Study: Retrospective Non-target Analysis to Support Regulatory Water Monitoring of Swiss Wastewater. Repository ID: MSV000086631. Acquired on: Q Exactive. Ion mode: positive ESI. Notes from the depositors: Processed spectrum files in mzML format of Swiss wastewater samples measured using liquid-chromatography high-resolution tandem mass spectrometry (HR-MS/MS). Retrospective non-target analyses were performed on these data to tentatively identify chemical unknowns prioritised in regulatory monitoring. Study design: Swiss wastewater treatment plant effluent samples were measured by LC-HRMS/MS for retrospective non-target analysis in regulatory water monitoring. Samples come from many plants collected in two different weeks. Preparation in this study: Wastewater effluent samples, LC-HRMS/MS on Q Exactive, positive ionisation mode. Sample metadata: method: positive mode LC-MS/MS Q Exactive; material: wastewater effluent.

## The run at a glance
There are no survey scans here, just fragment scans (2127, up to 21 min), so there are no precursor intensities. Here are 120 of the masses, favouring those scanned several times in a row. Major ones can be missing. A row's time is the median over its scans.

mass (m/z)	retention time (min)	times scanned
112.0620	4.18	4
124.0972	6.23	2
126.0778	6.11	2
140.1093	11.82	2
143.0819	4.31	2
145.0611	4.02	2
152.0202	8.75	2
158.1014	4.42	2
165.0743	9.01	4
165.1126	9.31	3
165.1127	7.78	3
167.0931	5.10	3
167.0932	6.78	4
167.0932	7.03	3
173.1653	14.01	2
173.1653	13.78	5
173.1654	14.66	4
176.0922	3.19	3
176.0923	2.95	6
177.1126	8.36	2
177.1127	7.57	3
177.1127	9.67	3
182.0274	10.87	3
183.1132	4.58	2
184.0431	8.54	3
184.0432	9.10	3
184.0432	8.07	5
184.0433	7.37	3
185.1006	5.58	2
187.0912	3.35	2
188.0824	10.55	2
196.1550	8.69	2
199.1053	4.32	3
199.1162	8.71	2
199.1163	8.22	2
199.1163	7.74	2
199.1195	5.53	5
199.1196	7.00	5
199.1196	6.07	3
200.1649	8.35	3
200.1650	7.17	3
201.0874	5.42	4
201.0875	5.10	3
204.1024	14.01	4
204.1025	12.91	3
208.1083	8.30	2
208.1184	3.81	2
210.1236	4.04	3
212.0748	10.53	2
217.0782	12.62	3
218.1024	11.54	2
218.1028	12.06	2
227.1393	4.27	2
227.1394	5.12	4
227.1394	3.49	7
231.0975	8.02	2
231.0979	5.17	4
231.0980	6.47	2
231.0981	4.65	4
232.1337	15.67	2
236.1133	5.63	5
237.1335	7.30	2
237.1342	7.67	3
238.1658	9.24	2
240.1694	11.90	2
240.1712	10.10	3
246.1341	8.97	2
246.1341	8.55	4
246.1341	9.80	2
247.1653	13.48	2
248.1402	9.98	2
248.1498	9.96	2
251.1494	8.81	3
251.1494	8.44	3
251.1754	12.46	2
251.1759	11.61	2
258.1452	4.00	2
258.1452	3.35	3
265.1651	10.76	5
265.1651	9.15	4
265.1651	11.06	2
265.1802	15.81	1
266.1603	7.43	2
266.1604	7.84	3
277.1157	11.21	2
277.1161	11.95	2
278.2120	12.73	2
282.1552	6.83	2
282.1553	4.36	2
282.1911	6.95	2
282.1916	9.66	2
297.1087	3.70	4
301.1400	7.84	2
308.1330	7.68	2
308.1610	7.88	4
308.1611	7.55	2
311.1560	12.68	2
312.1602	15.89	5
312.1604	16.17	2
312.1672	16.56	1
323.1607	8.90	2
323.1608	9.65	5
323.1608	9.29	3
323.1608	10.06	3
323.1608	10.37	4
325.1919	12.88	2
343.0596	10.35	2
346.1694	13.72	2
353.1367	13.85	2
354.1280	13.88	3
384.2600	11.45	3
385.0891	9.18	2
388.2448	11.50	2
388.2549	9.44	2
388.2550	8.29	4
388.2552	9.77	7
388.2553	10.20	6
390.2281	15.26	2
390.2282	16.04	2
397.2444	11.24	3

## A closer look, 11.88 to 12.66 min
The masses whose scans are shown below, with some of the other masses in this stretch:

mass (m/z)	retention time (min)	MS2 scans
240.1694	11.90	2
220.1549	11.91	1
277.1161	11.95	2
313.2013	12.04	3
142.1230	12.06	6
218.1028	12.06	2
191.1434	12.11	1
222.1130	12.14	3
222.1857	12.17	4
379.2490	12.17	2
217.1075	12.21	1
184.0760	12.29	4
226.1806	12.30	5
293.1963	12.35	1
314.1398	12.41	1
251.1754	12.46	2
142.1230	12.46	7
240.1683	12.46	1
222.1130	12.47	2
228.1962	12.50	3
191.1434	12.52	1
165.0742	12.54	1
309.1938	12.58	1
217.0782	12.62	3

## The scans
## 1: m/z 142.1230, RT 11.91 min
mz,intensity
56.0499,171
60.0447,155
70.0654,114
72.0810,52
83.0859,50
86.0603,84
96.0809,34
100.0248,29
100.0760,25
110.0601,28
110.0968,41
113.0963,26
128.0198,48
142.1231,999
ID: Composition C8H16NO+; not identified further.
Fragment ions:
- 142.1231: C8H16NO+ (precursor)
- 113.0963: C7H13O+ (CH3N lost)
- 110.0968: C7H12N+ (CH4O lost)
- 100.0760: C5H10NO+ (C3H6 lost)
- 96.0809: C6H10N+ (C2H6O lost)
- 86.0603: C4H8NO+ (C4H8 lost)
- 83.0859: C6H11+ (C2H5NO lost)
- 72.0810: C4H10N+ (C4H6O lost)
- 70.0654: C4H8N+ (C4H8O lost)
- 60.0447: C2H6NO+ (C6H10 lost)
- 56.0499: C3H6N+ (C5H10O lost)

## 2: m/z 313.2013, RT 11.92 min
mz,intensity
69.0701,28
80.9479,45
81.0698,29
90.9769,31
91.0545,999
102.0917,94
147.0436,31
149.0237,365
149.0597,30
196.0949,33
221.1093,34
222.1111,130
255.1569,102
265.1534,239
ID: Best ion formula, uncertain: C17H29O5+. This spectrum alone may not be enough to confirm it.
Fragment ions:
- 149.0237: C8H5O3+
- 91.0545: C7H7+

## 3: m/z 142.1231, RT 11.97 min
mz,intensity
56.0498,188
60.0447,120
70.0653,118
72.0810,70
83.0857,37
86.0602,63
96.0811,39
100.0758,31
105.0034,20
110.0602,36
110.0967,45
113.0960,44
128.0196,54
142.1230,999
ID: Composition C8H16NO+; not identified further.
Fragment ions:
- 142.1230: C8H16NO+ (precursor)
- 113.0960: C7H13O+ (CH3N lost)
- 110.0967: C7H12N+ (CH4O lost)
- 100.0758: C5H10NO+ (C3H6 lost)
- 96.0811: C6H10N+ (C2H6O lost)
- 86.0602: C4H8NO+ (C4H8 lost)
- 83.0857: C6H11+ (C2H5NO lost)
- 72.0810: C4H10N+ (C4H6O lost)
- 70.0653: C4H8N+ (C4H8O lost)
- 60.0447: C2H6NO+ (C6H10 lost)
- 56.0498: C3H6N+ (C5H10O lost)

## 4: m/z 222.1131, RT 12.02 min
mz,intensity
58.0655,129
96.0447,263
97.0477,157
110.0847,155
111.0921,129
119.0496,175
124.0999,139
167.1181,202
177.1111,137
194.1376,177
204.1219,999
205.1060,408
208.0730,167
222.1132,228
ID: Best ion formula, uncertain: C12H16NO3+. Some main peaks are unassigned, so the spectrum may be mixed.

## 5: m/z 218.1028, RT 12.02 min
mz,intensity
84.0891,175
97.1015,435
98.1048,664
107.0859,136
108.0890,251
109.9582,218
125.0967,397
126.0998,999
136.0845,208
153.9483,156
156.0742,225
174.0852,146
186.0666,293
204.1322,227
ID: Unknown.

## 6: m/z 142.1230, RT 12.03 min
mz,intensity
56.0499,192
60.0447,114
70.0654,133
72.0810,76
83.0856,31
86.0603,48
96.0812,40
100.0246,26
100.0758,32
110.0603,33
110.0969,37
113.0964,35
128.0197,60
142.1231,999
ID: Composition C8H16NO+; not identified further.
Fragment ions:
- 142.1231: C8H16NO+ (precursor)
- 113.0964: C7H13O+ (CH3N lost)
- 110.0969: C7H12N+ (CH4O lost)
- 100.0758: C5H10NO+ (C3H6 lost)
- 96.0812: C6H10N+ (C2H6O lost)
- 86.0603: C4H8NO+ (C4H8 lost)
- 83.0856: C6H11+ (C2H5NO lost)
- 72.0810: C4H10N+ (C4H6O lost)
- 70.0654: C4H8N+ (C4H8O lost)
- 60.0447: C2H6NO+ (C6H10 lost)
- 56.0499: C3H6N+ (C5H10O lost)

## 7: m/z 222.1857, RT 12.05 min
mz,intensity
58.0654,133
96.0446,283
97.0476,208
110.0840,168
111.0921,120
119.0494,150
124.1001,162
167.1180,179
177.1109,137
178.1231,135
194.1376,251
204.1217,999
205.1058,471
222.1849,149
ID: Likely formula C14H23NO ([M+H]+, ion C14H24NO+). Some main peaks are unassigned, so the spectrum may be mixed.

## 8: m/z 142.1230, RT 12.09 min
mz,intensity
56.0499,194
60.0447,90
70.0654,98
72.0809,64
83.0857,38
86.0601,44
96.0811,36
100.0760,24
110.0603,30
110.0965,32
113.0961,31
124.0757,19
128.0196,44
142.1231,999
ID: Composition C8H16NO+; not identified further.
Fragment ions:
- 142.1231: C8H16NO+ (precursor)
- 113.0961: C7H13O+ (CH3N lost)
- 110.0965: C7H12N+ (CH4O lost)
- 100.0760: C5H10NO+ (C3H6 lost)
- 96.0811: C6H10N+ (C2H6O lost)
- 86.0601: C4H8NO+ (C4H8 lost)
- 83.0857: C6H11+ (C2H5NO lost)
- 72.0809: C4H10N+ (C4H6O lost)
- 70.0654: C4H8N+ (C4H8O lost)
- 60.0447: C2H6NO+ (C6H10 lost)
- 56.0499: C3H6N+ (C5H10O lost)

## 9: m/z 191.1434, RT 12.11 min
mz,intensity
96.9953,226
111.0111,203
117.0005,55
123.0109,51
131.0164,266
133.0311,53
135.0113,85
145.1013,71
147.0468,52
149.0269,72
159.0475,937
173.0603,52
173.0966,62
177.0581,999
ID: Best ion formula, uncertain: C13H19O+. Some main peaks are unassigned, so the spectrum may be mixed.

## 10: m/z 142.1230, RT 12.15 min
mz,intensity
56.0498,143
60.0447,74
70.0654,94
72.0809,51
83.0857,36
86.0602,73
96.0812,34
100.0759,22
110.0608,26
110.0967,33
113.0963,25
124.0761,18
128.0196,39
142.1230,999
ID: Composition C8H16NO+; not identified further.
Fragment ions:
- 142.1230: C8H16NO+ (precursor)
- 113.0963: C7H13O+ (CH3N lost)
- 110.0967: C7H12N+ (CH4O lost)
- 100.0759: C5H10NO+ (C3H6 lost)
- 96.0812: C6H10N+ (C2H6O lost)
- 86.0602: C4H8NO+ (C4H8 lost)
- 83.0857: C6H11+ (C2H5NO lost)
- 72.0809: C4H10N+ (C4H6O lost)
- 70.0654: C4H8N+ (C4H8O lost)
- 60.0447: C2H6NO+ (C6H10 lost)
- 56.0498: C3H6N+ (C5H10O lost)

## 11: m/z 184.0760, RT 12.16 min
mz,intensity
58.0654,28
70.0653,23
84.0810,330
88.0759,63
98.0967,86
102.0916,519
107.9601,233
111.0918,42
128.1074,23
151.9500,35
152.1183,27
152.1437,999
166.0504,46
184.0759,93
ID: Small ions: 88.0759 C4H10NO+.

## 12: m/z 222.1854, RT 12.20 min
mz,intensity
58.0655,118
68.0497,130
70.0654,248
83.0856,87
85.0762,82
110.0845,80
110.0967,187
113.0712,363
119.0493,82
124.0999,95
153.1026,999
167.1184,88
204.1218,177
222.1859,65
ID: Likely formula C14H23NO ([M+H]+, ion C14H24NO+). Some main peaks are unassigned, so the spectrum may be mixed.

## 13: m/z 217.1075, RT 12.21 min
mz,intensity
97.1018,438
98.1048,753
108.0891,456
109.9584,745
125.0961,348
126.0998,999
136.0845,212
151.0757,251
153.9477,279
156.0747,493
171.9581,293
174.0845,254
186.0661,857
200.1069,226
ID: Best ion formula, uncertain: C10H17O5+. This spectrum alone may not be enough to confirm it. Some main peaks are unassigned, so the spectrum may be mixed.

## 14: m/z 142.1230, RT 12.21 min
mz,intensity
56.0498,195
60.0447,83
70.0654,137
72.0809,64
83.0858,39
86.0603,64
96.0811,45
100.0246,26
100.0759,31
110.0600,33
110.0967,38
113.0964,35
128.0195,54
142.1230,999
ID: Composition C8H16NO+; not identified further.
Fragment ions:
- 142.1230: C8H16NO+ (precursor)
- 113.0964: C7H13O+ (CH3N lost)
- 110.0967: C7H12N+ (CH4O lost)
- 100.0759: C5H10NO+ (C3H6 lost)
- 96.0811: C6H10N+ (C2H6O lost)
- 86.0603: C4H8NO+ (C4H8 lost)
- 83.0858: C6H11+ (C2H5NO lost)
- 72.0809: C4H10N+ (C4H6O lost)
- 70.0654: C4H8N+ (C4H8O lost)
- 60.0447: C2H6NO+ (C6H10 lost)
- 56.0498: C3H6N+ (C5H10O lost)

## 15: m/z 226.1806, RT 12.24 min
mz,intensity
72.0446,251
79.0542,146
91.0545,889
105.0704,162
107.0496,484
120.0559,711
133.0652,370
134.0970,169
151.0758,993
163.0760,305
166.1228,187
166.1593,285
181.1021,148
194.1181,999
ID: Composition C13H24NO2+; not identified further. A better scan would help confirm this.

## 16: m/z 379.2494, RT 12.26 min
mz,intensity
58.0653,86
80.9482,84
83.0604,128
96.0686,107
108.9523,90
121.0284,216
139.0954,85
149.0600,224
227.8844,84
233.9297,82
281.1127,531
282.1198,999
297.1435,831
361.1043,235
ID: Small ions: 121.0284 C7H5O2+, 83.0604 C4H7N2+, 58.0653 C3H8N+.

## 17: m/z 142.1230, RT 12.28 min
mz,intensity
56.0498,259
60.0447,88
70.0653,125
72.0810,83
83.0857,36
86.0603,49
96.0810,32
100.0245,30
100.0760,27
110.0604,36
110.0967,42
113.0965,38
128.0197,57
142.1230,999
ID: Composition C8H16NO+; not identified further.
Fragment ions:
- 142.1230: C8H16NO+ (precursor)
- 113.0965: C7H13O+ (CH3N lost)
- 110.0967: C7H12N+ (CH4O lost)
- 100.0760: C5H10NO+ (C3H6 lost)
- 96.0810: C6H10N+ (C2H6O lost)
- 86.0603: C4H8NO+ (C4H8 lost)
- 83.0857: C6H11+ (C2H5NO lost)
- 72.0810: C4H10N+ (C4H6O lost)
- 70.0653: C4H8N+ (C4H8O lost)
- 60.0447: C2H6NO+ (C6H10 lost)
- 56.0498: C3H6N+ (C5H10O lost)

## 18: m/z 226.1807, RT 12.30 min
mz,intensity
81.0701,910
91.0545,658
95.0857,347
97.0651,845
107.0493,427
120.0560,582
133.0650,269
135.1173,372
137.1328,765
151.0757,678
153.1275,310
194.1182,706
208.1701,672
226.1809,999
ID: Composition C13H24NO2+; not identified further.
Fragment ions:
- 226.1809: C13H24NO2+ (precursor)
- 208.1701: C13H22NO+ (H2O lost)
- 153.1275: C10H17O+ (C3H7NO lost)
- 137.1328: C10H17+ (C3H7NO2 lost)
- 135.1173: C10H15+ (C3H9NO2 lost)
- 107.0493: C7H7O+
- 97.0651: C6H9O+ (C7H15NO lost)
- 95.0857: C7H11+ (C6H13NO2 lost)
- 91.0545: C7H7+
- 81.0701: C6H9+ (C7H15NO2 lost)

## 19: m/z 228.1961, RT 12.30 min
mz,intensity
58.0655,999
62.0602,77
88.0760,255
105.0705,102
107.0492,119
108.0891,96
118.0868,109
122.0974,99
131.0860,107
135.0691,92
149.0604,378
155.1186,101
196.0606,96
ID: Composition C13H26NO2+; not identified further.
Fragment ions:
- 122.0974: C8H12N+
- 118.0868: C5H12NO2+ (C8H14 lost)
- 107.0492: C7H7O+
- 105.0705: C8H9+
- 88.0760: C4H10NO+ (C9H16O lost)
- 62.0602: C2H8NO+ (C11H18O lost)
- 58.0655: C3H8N+ (C10H18O2 lost)

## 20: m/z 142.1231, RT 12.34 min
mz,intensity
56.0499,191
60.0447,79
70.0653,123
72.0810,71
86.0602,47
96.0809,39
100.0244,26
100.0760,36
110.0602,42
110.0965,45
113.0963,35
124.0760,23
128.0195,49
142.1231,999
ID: Composition C8H16NO+; not identified further.
Fragment ions:
- 142.1231: C8H16NO+ (precursor)
- 113.0963: C7H13O+ (CH3N lost)
- 110.0965: C7H12N+ (CH4O lost)
- 100.0760: C5H10NO+ (C3H6 lost)
- 96.0809: C6H10N+ (C2H6O lost)
- 86.0602: C4H8NO+ (C4H8 lost)
- 72.0810: C4H10N+ (C4H6O lost)
- 70.0653: C4H8N+ (C4H8O lost)
- 60.0447: C2H6NO+ (C6H10 lost)
- 56.0499: C3H6N+ (C5H10O lost)

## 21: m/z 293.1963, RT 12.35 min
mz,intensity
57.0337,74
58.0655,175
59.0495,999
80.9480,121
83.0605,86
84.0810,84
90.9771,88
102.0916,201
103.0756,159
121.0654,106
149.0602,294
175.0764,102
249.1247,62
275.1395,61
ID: Small ions: 103.0756 C5H11O2+, 102.0916 C5H12NO+, 84.0810 C5H10N+, 83.0605 C4H7N2+, 59.0495 C3H7O+, 58.0655 C3H8N+, 57.0337 C3H5O+.

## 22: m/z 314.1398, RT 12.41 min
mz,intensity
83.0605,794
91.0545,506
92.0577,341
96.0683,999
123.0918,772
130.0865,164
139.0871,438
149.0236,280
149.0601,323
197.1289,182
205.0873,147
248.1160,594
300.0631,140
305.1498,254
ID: Small ions: 139.0871 C7H11N2O+, 130.0865 C6H12NO2+, 123.0918 C7H11N2+, 91.0545 C7H7+, 83.0605 C4H7N2+. Often a marker: 91.0545 (benzyl or tropylium); isomers are possible.

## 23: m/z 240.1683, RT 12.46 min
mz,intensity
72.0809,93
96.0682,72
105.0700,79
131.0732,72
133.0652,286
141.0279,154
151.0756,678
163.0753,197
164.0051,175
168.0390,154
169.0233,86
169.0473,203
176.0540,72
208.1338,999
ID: Small ions: 72.0809 C4H10N+.

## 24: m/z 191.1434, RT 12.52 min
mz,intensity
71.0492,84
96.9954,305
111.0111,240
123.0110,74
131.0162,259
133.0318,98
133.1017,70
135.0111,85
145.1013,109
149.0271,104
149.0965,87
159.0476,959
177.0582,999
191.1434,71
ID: Best ion formula, uncertain: C13H19O+. Some main peaks are unassigned, so the spectrum may be mixed.

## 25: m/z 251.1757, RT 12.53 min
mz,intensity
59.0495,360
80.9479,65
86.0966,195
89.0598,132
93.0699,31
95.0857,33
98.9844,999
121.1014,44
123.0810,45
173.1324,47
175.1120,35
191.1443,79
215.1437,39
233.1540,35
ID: Small ions: 89.0598 C4H9O2+, 86.0966 C5H12N+, 59.0495 C3H7O+. Often a marker: 86.0966 (leucine or isoleucine immonium); isomers are possible.

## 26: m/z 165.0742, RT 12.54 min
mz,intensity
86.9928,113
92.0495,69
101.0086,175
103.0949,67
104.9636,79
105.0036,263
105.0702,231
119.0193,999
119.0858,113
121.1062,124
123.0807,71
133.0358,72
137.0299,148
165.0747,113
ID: Small ions: 119.0858 C9H11+, 105.0702 C8H9+.

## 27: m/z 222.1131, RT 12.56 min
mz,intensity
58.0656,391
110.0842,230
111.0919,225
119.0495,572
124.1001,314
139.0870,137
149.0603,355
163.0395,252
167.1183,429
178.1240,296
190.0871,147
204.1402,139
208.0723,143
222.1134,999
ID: Likely formula C12H15NO3 ([M+H]+, ion C12H16NO3+).
Fragment ions:
- 222.1134: C12H16NO3+ (precursor)
- 190.0871: C11H12NO2+ (CH4O lost)
- 178.1240: C11H16NO+ (CO2 lost)
- 163.0395: C9H7O3+ (C3H9N lost)
- 149.0603: C9H9O2+ (C3H7NO lost)
- 119.0495: C8H7O+ (C4H9NO2 lost)
- 58.0656: C3H8N+ (C9H8O3 lost)

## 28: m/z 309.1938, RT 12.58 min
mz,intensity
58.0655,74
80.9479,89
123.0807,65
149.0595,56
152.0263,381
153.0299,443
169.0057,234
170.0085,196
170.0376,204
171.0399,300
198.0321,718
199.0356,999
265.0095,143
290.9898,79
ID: Small ions: 153.0299 C6H5N2O3+, 123.0807 C8H11O+, 58.0655 C3H8N+.

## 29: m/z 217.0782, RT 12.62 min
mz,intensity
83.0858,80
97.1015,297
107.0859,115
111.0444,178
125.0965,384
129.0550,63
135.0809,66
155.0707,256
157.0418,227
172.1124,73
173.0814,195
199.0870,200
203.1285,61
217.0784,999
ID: Best ion formula, uncertain: C13H14OP+. This spectrum alone may not be enough to confirm it.

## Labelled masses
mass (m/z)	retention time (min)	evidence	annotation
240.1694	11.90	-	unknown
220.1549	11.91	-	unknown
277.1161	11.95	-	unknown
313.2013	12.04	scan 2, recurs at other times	tentatively C17H29O5+ (perhaps background, or a peak's tail)
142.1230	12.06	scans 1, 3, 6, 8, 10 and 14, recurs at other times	C8H16NO+ (perhaps background, or a peak's tail)
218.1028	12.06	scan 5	unknown
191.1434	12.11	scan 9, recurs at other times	tentatively C13H19O+ (the spectrum may be mixed) (perhaps background, or a peak's tail)
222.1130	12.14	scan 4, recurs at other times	tentatively C12H16NO3+ (the spectrum may be mixed) (perhaps background, or a peak's tail)
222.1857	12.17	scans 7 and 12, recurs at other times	probably C14H23NO [M+H]+ (the spectrum may be mixed) (perhaps background, or a peak's tail)
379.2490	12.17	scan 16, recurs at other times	unknown (perhaps background, or a peak's tail)
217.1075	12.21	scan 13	tentatively C10H17O5+ (the spectrum may be mixed)
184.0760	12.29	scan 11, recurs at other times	unknown (perhaps background, or a peak's tail)
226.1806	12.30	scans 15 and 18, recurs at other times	probably C13H24NO2+ (perhaps background, or a peak's tail)
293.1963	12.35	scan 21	unknown
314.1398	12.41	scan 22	unknown
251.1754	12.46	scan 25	unknown
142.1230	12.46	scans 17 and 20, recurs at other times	C8H16NO+ (perhaps background, or a peak's tail)
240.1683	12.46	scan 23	unknown
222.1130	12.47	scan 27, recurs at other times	probably C12H15NO3 [M+H]+ (perhaps background, or a peak's tail)
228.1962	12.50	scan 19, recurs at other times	C13H26NO2+ (perhaps background, or a peak's tail)
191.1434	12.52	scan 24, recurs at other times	tentatively C13H19O+ (the spectrum may be mixed) (perhaps background, or a peak's tail)
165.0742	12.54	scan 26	unknown
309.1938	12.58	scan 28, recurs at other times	unknown (perhaps background, or a peak's tail)
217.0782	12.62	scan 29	tentatively C13H14OP+